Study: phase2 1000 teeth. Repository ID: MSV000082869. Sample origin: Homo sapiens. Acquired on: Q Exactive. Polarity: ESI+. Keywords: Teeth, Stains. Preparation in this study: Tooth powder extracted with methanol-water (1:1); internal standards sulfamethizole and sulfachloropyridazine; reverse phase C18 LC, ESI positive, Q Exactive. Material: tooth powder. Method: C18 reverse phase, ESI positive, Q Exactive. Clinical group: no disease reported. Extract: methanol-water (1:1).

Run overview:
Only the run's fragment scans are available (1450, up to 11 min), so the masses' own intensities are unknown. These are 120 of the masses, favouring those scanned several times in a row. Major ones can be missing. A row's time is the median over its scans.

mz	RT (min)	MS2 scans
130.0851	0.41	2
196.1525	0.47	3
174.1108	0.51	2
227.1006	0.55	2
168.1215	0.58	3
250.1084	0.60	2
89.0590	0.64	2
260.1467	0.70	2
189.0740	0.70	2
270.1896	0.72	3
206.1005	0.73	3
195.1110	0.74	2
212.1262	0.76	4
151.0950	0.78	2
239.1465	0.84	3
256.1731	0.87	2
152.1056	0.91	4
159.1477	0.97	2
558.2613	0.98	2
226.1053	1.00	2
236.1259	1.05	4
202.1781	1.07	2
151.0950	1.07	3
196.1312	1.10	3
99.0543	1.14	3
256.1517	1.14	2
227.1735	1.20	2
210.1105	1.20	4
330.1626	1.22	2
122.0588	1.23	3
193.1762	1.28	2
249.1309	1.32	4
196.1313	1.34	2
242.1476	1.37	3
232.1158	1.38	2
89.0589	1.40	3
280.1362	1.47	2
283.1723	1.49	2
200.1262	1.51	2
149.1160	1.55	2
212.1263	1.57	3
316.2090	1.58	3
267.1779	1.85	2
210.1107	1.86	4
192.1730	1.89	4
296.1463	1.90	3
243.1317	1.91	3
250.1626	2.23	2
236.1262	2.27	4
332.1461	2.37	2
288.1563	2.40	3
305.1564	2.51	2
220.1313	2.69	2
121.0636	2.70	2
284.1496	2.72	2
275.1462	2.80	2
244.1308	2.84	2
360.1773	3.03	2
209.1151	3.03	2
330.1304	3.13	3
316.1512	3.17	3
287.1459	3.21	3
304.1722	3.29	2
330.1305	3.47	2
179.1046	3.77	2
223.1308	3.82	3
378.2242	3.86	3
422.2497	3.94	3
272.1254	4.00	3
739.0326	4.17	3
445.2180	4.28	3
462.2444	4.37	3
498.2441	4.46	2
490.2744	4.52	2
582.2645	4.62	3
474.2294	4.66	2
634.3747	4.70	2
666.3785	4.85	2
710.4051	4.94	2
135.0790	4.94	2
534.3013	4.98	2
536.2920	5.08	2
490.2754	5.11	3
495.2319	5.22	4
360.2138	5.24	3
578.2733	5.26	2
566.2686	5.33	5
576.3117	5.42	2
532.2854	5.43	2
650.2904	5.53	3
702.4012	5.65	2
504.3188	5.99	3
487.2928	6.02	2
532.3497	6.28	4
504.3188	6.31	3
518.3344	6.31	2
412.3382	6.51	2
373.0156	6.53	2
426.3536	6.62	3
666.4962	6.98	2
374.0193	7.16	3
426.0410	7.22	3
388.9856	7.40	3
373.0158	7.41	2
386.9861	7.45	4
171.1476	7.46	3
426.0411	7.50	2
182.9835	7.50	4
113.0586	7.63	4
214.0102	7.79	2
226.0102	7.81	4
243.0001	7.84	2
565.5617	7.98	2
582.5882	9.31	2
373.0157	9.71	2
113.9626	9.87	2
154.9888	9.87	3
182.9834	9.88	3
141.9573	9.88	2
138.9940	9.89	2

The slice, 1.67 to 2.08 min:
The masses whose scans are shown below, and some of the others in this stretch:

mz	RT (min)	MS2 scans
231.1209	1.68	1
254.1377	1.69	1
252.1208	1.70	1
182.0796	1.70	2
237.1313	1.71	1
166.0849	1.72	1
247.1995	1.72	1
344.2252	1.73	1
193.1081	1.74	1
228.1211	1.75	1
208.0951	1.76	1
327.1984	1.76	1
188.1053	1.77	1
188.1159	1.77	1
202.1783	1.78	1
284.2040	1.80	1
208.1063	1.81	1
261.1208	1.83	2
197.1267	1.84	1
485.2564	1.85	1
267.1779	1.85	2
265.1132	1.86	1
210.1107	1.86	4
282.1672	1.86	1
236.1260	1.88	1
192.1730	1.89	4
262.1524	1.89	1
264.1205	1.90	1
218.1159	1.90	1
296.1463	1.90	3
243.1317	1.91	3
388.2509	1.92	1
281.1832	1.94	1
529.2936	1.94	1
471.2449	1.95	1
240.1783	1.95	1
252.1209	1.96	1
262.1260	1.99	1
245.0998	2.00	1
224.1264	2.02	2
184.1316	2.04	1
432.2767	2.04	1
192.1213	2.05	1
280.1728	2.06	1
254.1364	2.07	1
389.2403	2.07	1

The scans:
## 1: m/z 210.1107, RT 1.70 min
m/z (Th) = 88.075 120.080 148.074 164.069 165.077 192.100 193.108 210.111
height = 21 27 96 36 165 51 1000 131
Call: Likely formula C11H15NO3 ([M+H]+, ion C11H16NO3+). Confidence 0.86.
Peaks: m/z 210.111 precursor | m/z 193.108 C11H15NO2+• | m/z 192.100 C11H14NO2+ loss of H2O | m/z 165.077 C9H11NO2+• | m/z 148.074 C9H10NO+ loss of C2H6O2

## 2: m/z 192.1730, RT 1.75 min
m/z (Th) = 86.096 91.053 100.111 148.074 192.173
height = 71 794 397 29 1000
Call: Ion formula C13H22N+; adduct and structure open. Confidence 1.00. Likely class: Benzene and substituted derivatives.
Peaks: m/z 192.173 precursor | m/z 100.111 C6H14N+ loss of C7H8 | m/z 91.053 C7H7+ | m/z 86.096 C5H12N+

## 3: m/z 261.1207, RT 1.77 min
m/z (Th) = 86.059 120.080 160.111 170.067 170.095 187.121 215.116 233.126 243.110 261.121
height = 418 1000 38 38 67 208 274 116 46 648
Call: [M+H]+ of C14H16N2O3; probably cyclo(-L-Phe-D-6-Hyp), O=C1C(Cc2ccccc2)N=C(O)C2(O)CCCN12 or a near isomer. Confidence 0.74.
Peaks: m/z 261.121 precursor | m/z 243.110 C14H15N2O2+ loss of H2O | m/z 233.126 C13H17N2O2+ loss of CO | m/z 215.116 C13H15N2O+ loss of CH2O2 | m/z 187.121 C12H15N2+ loss of C2H2O3 | m/z 170.095 C12H12N+ loss of C2H5NO3 | m/z 120.080 C8H10N+ | m/z 86.059 C4H8NO+

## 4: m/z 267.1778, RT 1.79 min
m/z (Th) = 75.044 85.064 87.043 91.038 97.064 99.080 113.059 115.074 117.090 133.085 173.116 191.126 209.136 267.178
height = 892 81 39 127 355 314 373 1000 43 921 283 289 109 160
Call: Ion formula C12H27O6+; adduct and structure open. Confidence 1.00.
Peaks: m/z 267.178 precursor | m/z 209.136 C9H21O5+ loss of C3H6O | m/z 191.126 C9H19O4+ loss of C3H8O2 | m/z 173.116 C9H17O3+ | m/z 133.085 C6H13O3+ | m/z 117.090 C6H13O2+ | m/z 115.074 C6H11O2+ | m/z 113.059 C6H9O2+ | m/z 99.080 C6H11O+ | m/z 97.064 C6H9O+ | m/z 91.038 C3H7O3+ | m/z 85.064 C5H9O+ | m/z 75.044 C3H7O2+

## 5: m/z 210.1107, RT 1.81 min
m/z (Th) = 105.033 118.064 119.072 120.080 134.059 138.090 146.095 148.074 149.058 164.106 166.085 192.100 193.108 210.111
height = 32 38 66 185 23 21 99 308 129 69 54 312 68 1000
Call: Likely formula C11H15NO3 ([M+H]+, ion C11H16NO3+). Confidence 0.98. Likely class: Benzene and substituted derivatives.
Peaks: m/z 210.111 precursor | m/z 193.108 C11H15NO2+• | m/z 192.100 C11H14NO2+ loss of H2O | m/z 166.085 C9H12NO2+ loss of C2H4O | m/z 164.106 C10H14NO+ loss of CH2O2 | m/z 149.058 C9H9O2+ loss of C2H7NO | m/z 148.074 C9H10NO+ loss of C2H6O2 | m/z 146.095 C10H12N+ loss of CH2O2 + H2O | m/z 138.090 C8H12NO+ loss of C3H4O2 | m/z 134.059 C8H8NO+ loss of C3H8O2 | m/z 120.080 C8H10N+ loss of C3H6O3 | m/z 119.072 C8H9N+• | m/z 118.064 C8H8N+ loss of C3H8O3 | m/z 105.033 C7H5O+
Candidates for C11H15NO3 [M+H]+, with the chance of each: 0.29 4-[bis(2-hydroxyethyl)amino]benzaldehyde, O=Cc1ccc(N(CCO)CCO)cc1 | 0.71 not listed

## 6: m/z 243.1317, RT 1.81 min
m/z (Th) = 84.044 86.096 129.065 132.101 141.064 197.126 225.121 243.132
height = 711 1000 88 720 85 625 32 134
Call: Ion formula C11H19N2O4+; adduct and structure open. Confidence 1.00.
Peaks: m/z 243.132 precursor | m/z 197.126 C10H17N2O2+ loss of CH2O2 | m/z 141.064 C6H9N2O2+ | m/z 132.101 C6H14NO2+ | m/z 129.065 C5H9N2O2+ | m/z 86.096 C5H12N+ | m/z 84.044 C4H6NO+

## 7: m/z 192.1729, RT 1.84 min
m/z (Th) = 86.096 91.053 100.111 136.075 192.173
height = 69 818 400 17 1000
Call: Ion formula C13H22N+; adduct and structure open. Confidence 1.00. Likely class: Benzene and substituted derivatives.
Peaks: m/z 192.173 precursor | m/z 100.111 C6H14N+ loss of C7H8 | m/z 91.053 C7H7+ | m/z 86.096 C5H12N+

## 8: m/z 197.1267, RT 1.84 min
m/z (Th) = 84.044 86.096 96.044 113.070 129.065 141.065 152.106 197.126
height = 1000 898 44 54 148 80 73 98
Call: Ion formula C10H17N2O2+; adduct and structure open. Confidence 0.93.
Peaks: m/z 197.126 precursor | m/z 152.106 C9H14NO+ loss of CH3NO | m/z 141.065 C6H9N2O2+ loss of C4H8 | m/z 129.065 C5H9N2O2+ loss of C5H8 | m/z 113.070 C5H9N2O+ loss of C5H8O | m/z 96.044 C5H6NO+ | m/z 86.096 C5H12N+ | m/z 84.044 C4H6NO+

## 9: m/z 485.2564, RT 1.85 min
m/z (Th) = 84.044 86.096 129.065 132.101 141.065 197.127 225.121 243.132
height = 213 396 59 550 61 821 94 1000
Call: Tentative composition C22H37N4O8+. Confidence 0.90. Likely class: Carboxylic acids and derivatives.
Peaks: m/z 243.132 C11H19N2O4+ | m/z 225.121 C11H17N2O3+ | m/z 197.127 C10H17N2O2+ | m/z 141.065 C6H9N2O2+ | m/z 132.101 C6H14NO2+ | m/z 129.065 C5H9N2O2+ | m/z 86.096 C5H12N+ | m/z 84.044 C4H6NO+

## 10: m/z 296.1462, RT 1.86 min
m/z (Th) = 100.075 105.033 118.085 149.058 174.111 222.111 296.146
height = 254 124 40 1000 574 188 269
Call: Ion formula C15H22NO5+; adduct and structure open. Confidence 0.94.
Peaks: m/z 296.146 precursor | m/z 222.111 C12H16NO3+ loss of C3H6O2 | m/z 174.111 C8H16NO3+ | m/z 149.058 C9H9O2+ | m/z 105.033 C7H5O+ | m/z 100.075 C5H10NO+

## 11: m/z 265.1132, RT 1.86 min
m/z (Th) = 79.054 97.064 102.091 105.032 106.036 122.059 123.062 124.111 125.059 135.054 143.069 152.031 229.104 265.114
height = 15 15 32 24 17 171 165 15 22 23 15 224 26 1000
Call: Tentative composition C11H18N2NaO4+. Another ion of the same compound would help confirm this. Confidence 0.88.
Peaks: m/z 265.114 precursor | m/z 152.031 C5H7NNaO3+ | m/z 143.069 C7H11O3+ | m/z 135.054 C7H7N2O+ | m/z 125.059 C7H9O2+ | m/z 124.111 C8H14N+ | m/z 122.059 C7H8NO+ | m/z 105.032 C7H5O+ | m/z 102.091 C5H12NO+ | m/z 97.064 C6H9O+ | m/z 79.054 C6H7+

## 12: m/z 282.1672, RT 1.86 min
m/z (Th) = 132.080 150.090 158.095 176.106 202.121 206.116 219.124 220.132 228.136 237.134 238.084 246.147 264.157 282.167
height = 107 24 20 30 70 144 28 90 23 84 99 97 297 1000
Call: Likely formula C15H23NO4 ([M+H]+, ion C15H24NO4+). Confidence 0.97.
Peaks: m/z 282.167 precursor | m/z 264.157 C15H22NO3+ loss of H2O | m/z 246.147 C15H20NO2+ loss of 2 H2O | m/z 237.134 C13H19NO3+• | m/z 228.136 C15H18NO+ loss of 3 H2O | m/z 220.132 C13H18NO2+ loss of C2H6O2 | m/z 206.116 C12H16NO2+ loss of C3H8O2 | m/z 202.121 C13H16NO+ | m/z 176.106 C11H14NO+ | m/z 150.090 C9H12NO+ | m/z 132.080 C9H10N+
Candidates for C15H23NO4 [M+H]+, with the chance of each: 0.19 O=C(O)CCCCc1ccc(N(CCO)CCO)cc1 (in silico) | 0.81 not listed

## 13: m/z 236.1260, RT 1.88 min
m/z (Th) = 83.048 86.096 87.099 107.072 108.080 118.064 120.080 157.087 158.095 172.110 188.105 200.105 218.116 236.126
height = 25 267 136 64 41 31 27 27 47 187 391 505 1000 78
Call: Ion formula C13H18NO3+; adduct and structure open. Confidence 1.00.
Peaks: m/z 236.126 precursor | m/z 218.116 C13H16NO2+ loss of H2O | m/z 200.105 C13H14NO+ loss of 2 H2O | m/z 188.105 C12H14NO+ loss of CH4O2 | m/z 172.110 C12H14N+ loss of CH2O2 + H2O | m/z 158.095 C11H12N+ loss of C2H6O3 | m/z 108.080 C7H10N+ | m/z 86.096 C5H12N+

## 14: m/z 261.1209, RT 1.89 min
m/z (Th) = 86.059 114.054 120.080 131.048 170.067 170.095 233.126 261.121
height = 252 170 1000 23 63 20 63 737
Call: Level 3: C14H16N2O3 | [M+H]+ | cyclo(Phe-4-Hyp) or isomer | O=C1NC(Cc2ccccc2)C(=O)N2CC(O)CC12.
Peaks: m/z 261.121 precursor | m/z 233.126 C13H17N2O2+ loss of CO | m/z 131.048 C9H7O+ | m/z 120.080 C8H10N+ | m/z 114.054 C5H8NO2+

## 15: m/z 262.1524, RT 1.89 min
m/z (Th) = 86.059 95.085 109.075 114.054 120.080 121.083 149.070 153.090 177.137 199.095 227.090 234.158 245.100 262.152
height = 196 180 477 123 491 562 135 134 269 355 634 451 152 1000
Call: Likely formula C14H19N3O2 ([M+H]+, ion C14H20N3O2+). Confidence 0.76.
Peaks: m/z 262.152 precursor | m/z 234.158 C13H20N3O+ loss of CO | m/z 177.137 C11H17N2+ loss of C3H3NO2 | m/z 153.090 C9H13O2+ | m/z 149.070 C8H9N2O+ | m/z 120.080 C8H10N+ | m/z 114.054 C5H8NO2+ | m/z 109.075 C6H9N2+ | m/z 95.085 C7H11+ | m/z 86.059 C4H8NO+
Candidates for C14H19N3O2 [M+H]+, with the chance of each: 0.06 CC(C)CC1C(=O)NCC(=O)N1Cc1ccccn1 | 0.04 6,6-diethyl-1-(pyridin-2-ylmethyl)piperazine-2,5-dione, CCC1(CC)C(=O)NCC(=O)N1Cc1ccccn1 | 0.03 6-butan-2-yl-1-(pyridin-2-ylmethyl)piperazine-2,5-dione, CCC(C)C1C(=O)NCC(=O)N1Cc1ccccn1 | 0.87 not listed

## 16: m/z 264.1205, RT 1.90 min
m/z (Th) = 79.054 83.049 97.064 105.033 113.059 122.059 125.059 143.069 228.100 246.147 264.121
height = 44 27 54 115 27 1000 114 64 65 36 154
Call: Likely formula C14H17NO4 ([M+H]+, ion C14H18NO4+). Confidence 0.87. Likely class: Benzene and substituted derivatives.
Peaks: m/z 264.121 precursor | m/z 228.100 C14H14NO2+ loss of 2 H2O | m/z 143.069 C7H11O3+ | m/z 125.059 C7H9O2+ | m/z 122.059 C7H8NO+ | m/z 105.033 C7H5O+ | m/z 97.064 C6H9O+ | m/z 79.054 C6H7+

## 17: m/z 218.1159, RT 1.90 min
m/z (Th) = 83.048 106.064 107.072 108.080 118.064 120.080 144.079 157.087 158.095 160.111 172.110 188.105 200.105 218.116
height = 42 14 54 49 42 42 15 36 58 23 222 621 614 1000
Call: Ion formula C13H16NO2+; adduct and structure open. Confidence 1.00.
Peaks: m/z 218.116 precursor | m/z 200.105 C13H14NO+ loss of H2O | m/z 188.105 C12H14NO+ loss of CH2O | m/z 172.110 C12H14N+ loss of CH2O2 | m/z 158.095 C11H12N+ loss of C2H4O2 | m/z 120.080 C8H10N+ loss of C5H6O2 | m/z 118.064 C8H8N+ | m/z 108.080 C7H10N+ | m/z 83.048 C5H7O+

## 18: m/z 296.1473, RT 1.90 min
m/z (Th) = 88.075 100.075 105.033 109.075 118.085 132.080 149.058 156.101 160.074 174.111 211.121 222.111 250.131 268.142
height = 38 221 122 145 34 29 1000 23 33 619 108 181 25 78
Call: Low-mass fragments fit 174.111 C8H16NO3+, 109.075 C6H9N2+, 100.075 C5H10NO+. Candidate ion formulas, none certain: C15H22NO5+ 0.09.

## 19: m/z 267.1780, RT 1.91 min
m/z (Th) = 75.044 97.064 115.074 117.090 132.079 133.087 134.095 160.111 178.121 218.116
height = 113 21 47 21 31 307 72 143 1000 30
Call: Ion formula C12H27O6+; adduct and structure open. This scan alone may not settle the call.

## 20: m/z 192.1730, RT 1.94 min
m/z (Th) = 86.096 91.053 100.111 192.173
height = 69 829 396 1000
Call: Ion formula C13H22N+; adduct and structure open. Confidence 1.00.
Peaks: m/z 192.173 precursor | m/z 100.111 C6H14N+ loss of C7H8 | m/z 91.053 C7H7+ | m/z 86.096 C5H12N+

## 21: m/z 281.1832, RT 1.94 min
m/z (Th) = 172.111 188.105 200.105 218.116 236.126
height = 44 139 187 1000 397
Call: Tentative composition C15H25N2O3+. Confidence 0.65.
Peaks: m/z 236.126 C13H18NO3+ loss of C2H7N | m/z 218.116 C13H16NO2+ | m/z 200.105 C13H14NO+ | m/z 188.105 C12H14NO+ | m/z 172.111 C12H14N+

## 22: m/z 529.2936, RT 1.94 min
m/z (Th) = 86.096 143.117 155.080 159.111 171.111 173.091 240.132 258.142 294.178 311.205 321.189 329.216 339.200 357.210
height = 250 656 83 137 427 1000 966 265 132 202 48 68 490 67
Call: Low-mass fragments fit 173.091 C7H13N2O3+, 171.111 C8H15N2O2+, 159.111 C7H15N2O2+, 155.080 C7H11N2O2+, 143.117 C7H15N2O+, 86.096 C5H12N+. Candidate ion formulas, none certain: C23H41N6O8+ 0.19.

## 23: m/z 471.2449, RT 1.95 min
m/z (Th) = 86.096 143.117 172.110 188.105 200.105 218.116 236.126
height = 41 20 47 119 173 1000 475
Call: Ion formula C26H35N2O6+; adduct and structure open. Confidence 0.98.
Peaks: m/z 236.126 C13H18NO3+ | m/z 218.116 C13H16NO2+ | m/z 200.105 C13H14NO+ | m/z 188.105 C12H14NO+ | m/z 172.110 C12H14N+ | m/z 86.096 C5H12N+

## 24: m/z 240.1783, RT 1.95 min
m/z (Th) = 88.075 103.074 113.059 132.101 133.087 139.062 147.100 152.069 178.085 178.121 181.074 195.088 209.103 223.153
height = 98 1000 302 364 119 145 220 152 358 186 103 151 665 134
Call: Tentatively Tetraglyme, COCCOCCOCCOCCOC (C10H22O5, [M+NH4]+).

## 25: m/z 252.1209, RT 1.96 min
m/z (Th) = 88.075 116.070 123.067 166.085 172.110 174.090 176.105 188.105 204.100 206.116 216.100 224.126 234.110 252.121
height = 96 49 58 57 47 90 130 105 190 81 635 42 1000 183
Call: Likely formula C13H17NO4 ([M+H]+, ion C13H18NO4+). Confidence 0.94.
Peaks: m/z 252.121 precursor | m/z 234.110 C13H16NO3+ loss of H2O | m/z 224.126 C12H18NO3+ loss of CO | m/z 216.100 C13H14NO2+ loss of 2 H2O | m/z 206.116 C12H16NO2+ loss of CH2O2 | m/z 204.100 C12H14NO2+ loss of CH4O2 | m/z 188.105 C12H14NO+ loss of CH2O2 + H2O | m/z 176.105 C11H14NO+ loss of C2H4O3 | m/z 174.090 C11H12NO+ loss of C2H6O3 | m/z 172.110 C12H14N+ loss of CH4O4 | m/z 166.085 C9H12NO2+ loss of C4H6O2 | m/z 116.070 C5H10NO2+ | m/z 88.075 C4H10NO+

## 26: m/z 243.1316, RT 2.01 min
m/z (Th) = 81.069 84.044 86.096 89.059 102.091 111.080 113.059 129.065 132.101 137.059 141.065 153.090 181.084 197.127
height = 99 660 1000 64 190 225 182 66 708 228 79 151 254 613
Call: Likely formula C11H18N2O4 ([M+H]+, ion C11H19N2O4+). Confidence 0.87.
Peaks: m/z 197.127 C10H17N2O2+ loss of CH2O2 | m/z 181.084 C10H13O3+ loss of CH6N2O | m/z 153.090 C9H13O2+ loss of C2H6N2O2 | m/z 141.065 C6H9N2O2+ | m/z 137.059 C8H9O2+ | m/z 132.101 C6H14NO2+ | m/z 129.065 C5H9N2O2+ | m/z 113.059 C6H9O2+ | m/z 111.080 C7H11O+ | m/z 102.091 C5H12NO+ | m/z 89.059 C4H9O2+ | m/z 86.096 C5H12N+ | m/z 84.044 C4H6NO+ | m/z 81.069 C6H9+
Candidates for C11H18N2O4 [M+H]+, with the chance of each: 0.13 Pyroglutamylleucine, CC(C)CC(NC(=O)C1CCC(=O)N1)C(=O)O | 0.03 CC(C)CC1NC(=O)C(CCC(=O)O)NC1=O | 0.84 not listed

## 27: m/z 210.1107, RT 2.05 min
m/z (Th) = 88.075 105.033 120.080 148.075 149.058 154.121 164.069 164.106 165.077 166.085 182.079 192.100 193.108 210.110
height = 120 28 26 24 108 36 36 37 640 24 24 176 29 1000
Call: Likely formula C11H15NO3 ([M+H]+, ion C11H16NO3+). Confidence 0.93.
Peaks: m/z 210.110 precursor | m/z 192.100 C11H14NO2+ loss of H2O | m/z 165.077 C9H11NO2+• | m/z 164.106 C10H14NO+ loss of CH2O2 | m/z 164.069 C9H10NO2+ loss of C2H6O | m/z 154.121 C9H16NO+ loss of C2O2 | m/z 149.058 C9H9O2+ loss of C2H7NO | m/z 120.080 C8H10N+ loss of C3H6O3 | m/z 105.033 C7H5O+ | m/z 88.075 C4H10NO+
Candidates for C11H15NO3 [M+H]+, with the chance of each: 0.32 4-[bis(2-hydroxyethyl)amino]benzaldehyde, O=Cc1ccc(N(CCO)CCO)cc1 | 0.11 CC1=C(C)C(=O)C(N(C)CCO)=CC1=O | 0.08 CC1=CC2OCCN(CCO)C2=CC1=O | 0.49 not listed

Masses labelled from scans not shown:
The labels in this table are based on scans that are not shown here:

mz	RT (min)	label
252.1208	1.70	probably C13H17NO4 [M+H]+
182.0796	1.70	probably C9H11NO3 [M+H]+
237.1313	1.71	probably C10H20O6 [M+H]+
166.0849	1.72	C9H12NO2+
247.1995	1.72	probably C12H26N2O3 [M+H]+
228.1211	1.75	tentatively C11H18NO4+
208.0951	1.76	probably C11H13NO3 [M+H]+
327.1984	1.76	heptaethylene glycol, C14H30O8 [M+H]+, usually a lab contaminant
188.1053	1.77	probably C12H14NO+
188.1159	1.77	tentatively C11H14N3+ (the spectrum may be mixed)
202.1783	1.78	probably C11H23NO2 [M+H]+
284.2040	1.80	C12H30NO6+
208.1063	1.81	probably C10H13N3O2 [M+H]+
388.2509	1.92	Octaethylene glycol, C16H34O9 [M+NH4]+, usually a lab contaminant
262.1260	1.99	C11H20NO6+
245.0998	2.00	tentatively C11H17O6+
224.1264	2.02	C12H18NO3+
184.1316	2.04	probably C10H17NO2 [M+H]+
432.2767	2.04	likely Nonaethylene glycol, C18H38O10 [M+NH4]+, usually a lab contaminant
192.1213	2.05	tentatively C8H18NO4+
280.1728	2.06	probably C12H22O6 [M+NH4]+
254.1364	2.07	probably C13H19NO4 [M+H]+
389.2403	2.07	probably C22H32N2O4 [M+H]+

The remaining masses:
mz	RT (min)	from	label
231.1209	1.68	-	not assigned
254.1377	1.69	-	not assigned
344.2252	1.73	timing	probably [M+NH4]+ of the molecule that gives 327.1984 (heptaethylene glycol), usually a lab contaminant
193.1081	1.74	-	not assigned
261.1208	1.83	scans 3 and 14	likely cyclo(-L-Phe-D-6-Hyp) or an isomer, C14H16N2O3 [M+H]+
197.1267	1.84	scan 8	C10H17N2O2+
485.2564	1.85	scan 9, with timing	probably [2M+H]+ of the molecule that gives 243.1317 (C11H18N2O4)
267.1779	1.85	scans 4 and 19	C12H27O6+
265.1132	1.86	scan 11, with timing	probably [M+Na]+ of the molecule that gives 243.1317 (C11H18N2O4)
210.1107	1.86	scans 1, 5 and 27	probably C11H15NO3 [M+H]+
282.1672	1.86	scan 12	probably C15H23NO4 [M+H]+
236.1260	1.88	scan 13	C13H18NO3+
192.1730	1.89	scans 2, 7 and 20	C13H22N+
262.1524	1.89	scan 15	probably C14H19N3O2 [M+H]+
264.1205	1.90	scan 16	probably C14H17NO4 [M+H]+
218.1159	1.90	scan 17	C13H16NO2+
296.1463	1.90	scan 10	C15H22NO5+
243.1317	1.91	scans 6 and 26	probably C11H18N2O4 [M+H]+
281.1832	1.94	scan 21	tentatively C15H25N2O3+
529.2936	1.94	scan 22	not assigned
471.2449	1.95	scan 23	C26H35N2O6+
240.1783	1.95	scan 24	tentatively Tetraglyme, C10H22O5 [M+NH4]+, usually a lab contaminant
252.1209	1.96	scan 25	probably C13H17NO4 [M+H]+

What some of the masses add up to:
- At 1.76 min, 2 masses probably come from one molecule, heptaethylene glycol (C14H30O8), usually a lab contaminant: 327.1984 [M+H]+ and 344.2252 [M+NH4]+.
- At 1.91 min, 3 masses probably come from one molecule, C11H18N2O4: 243.1317 [M+H]+, 265.1132 [M+Na]+ and 485.2564 [2M+H]+.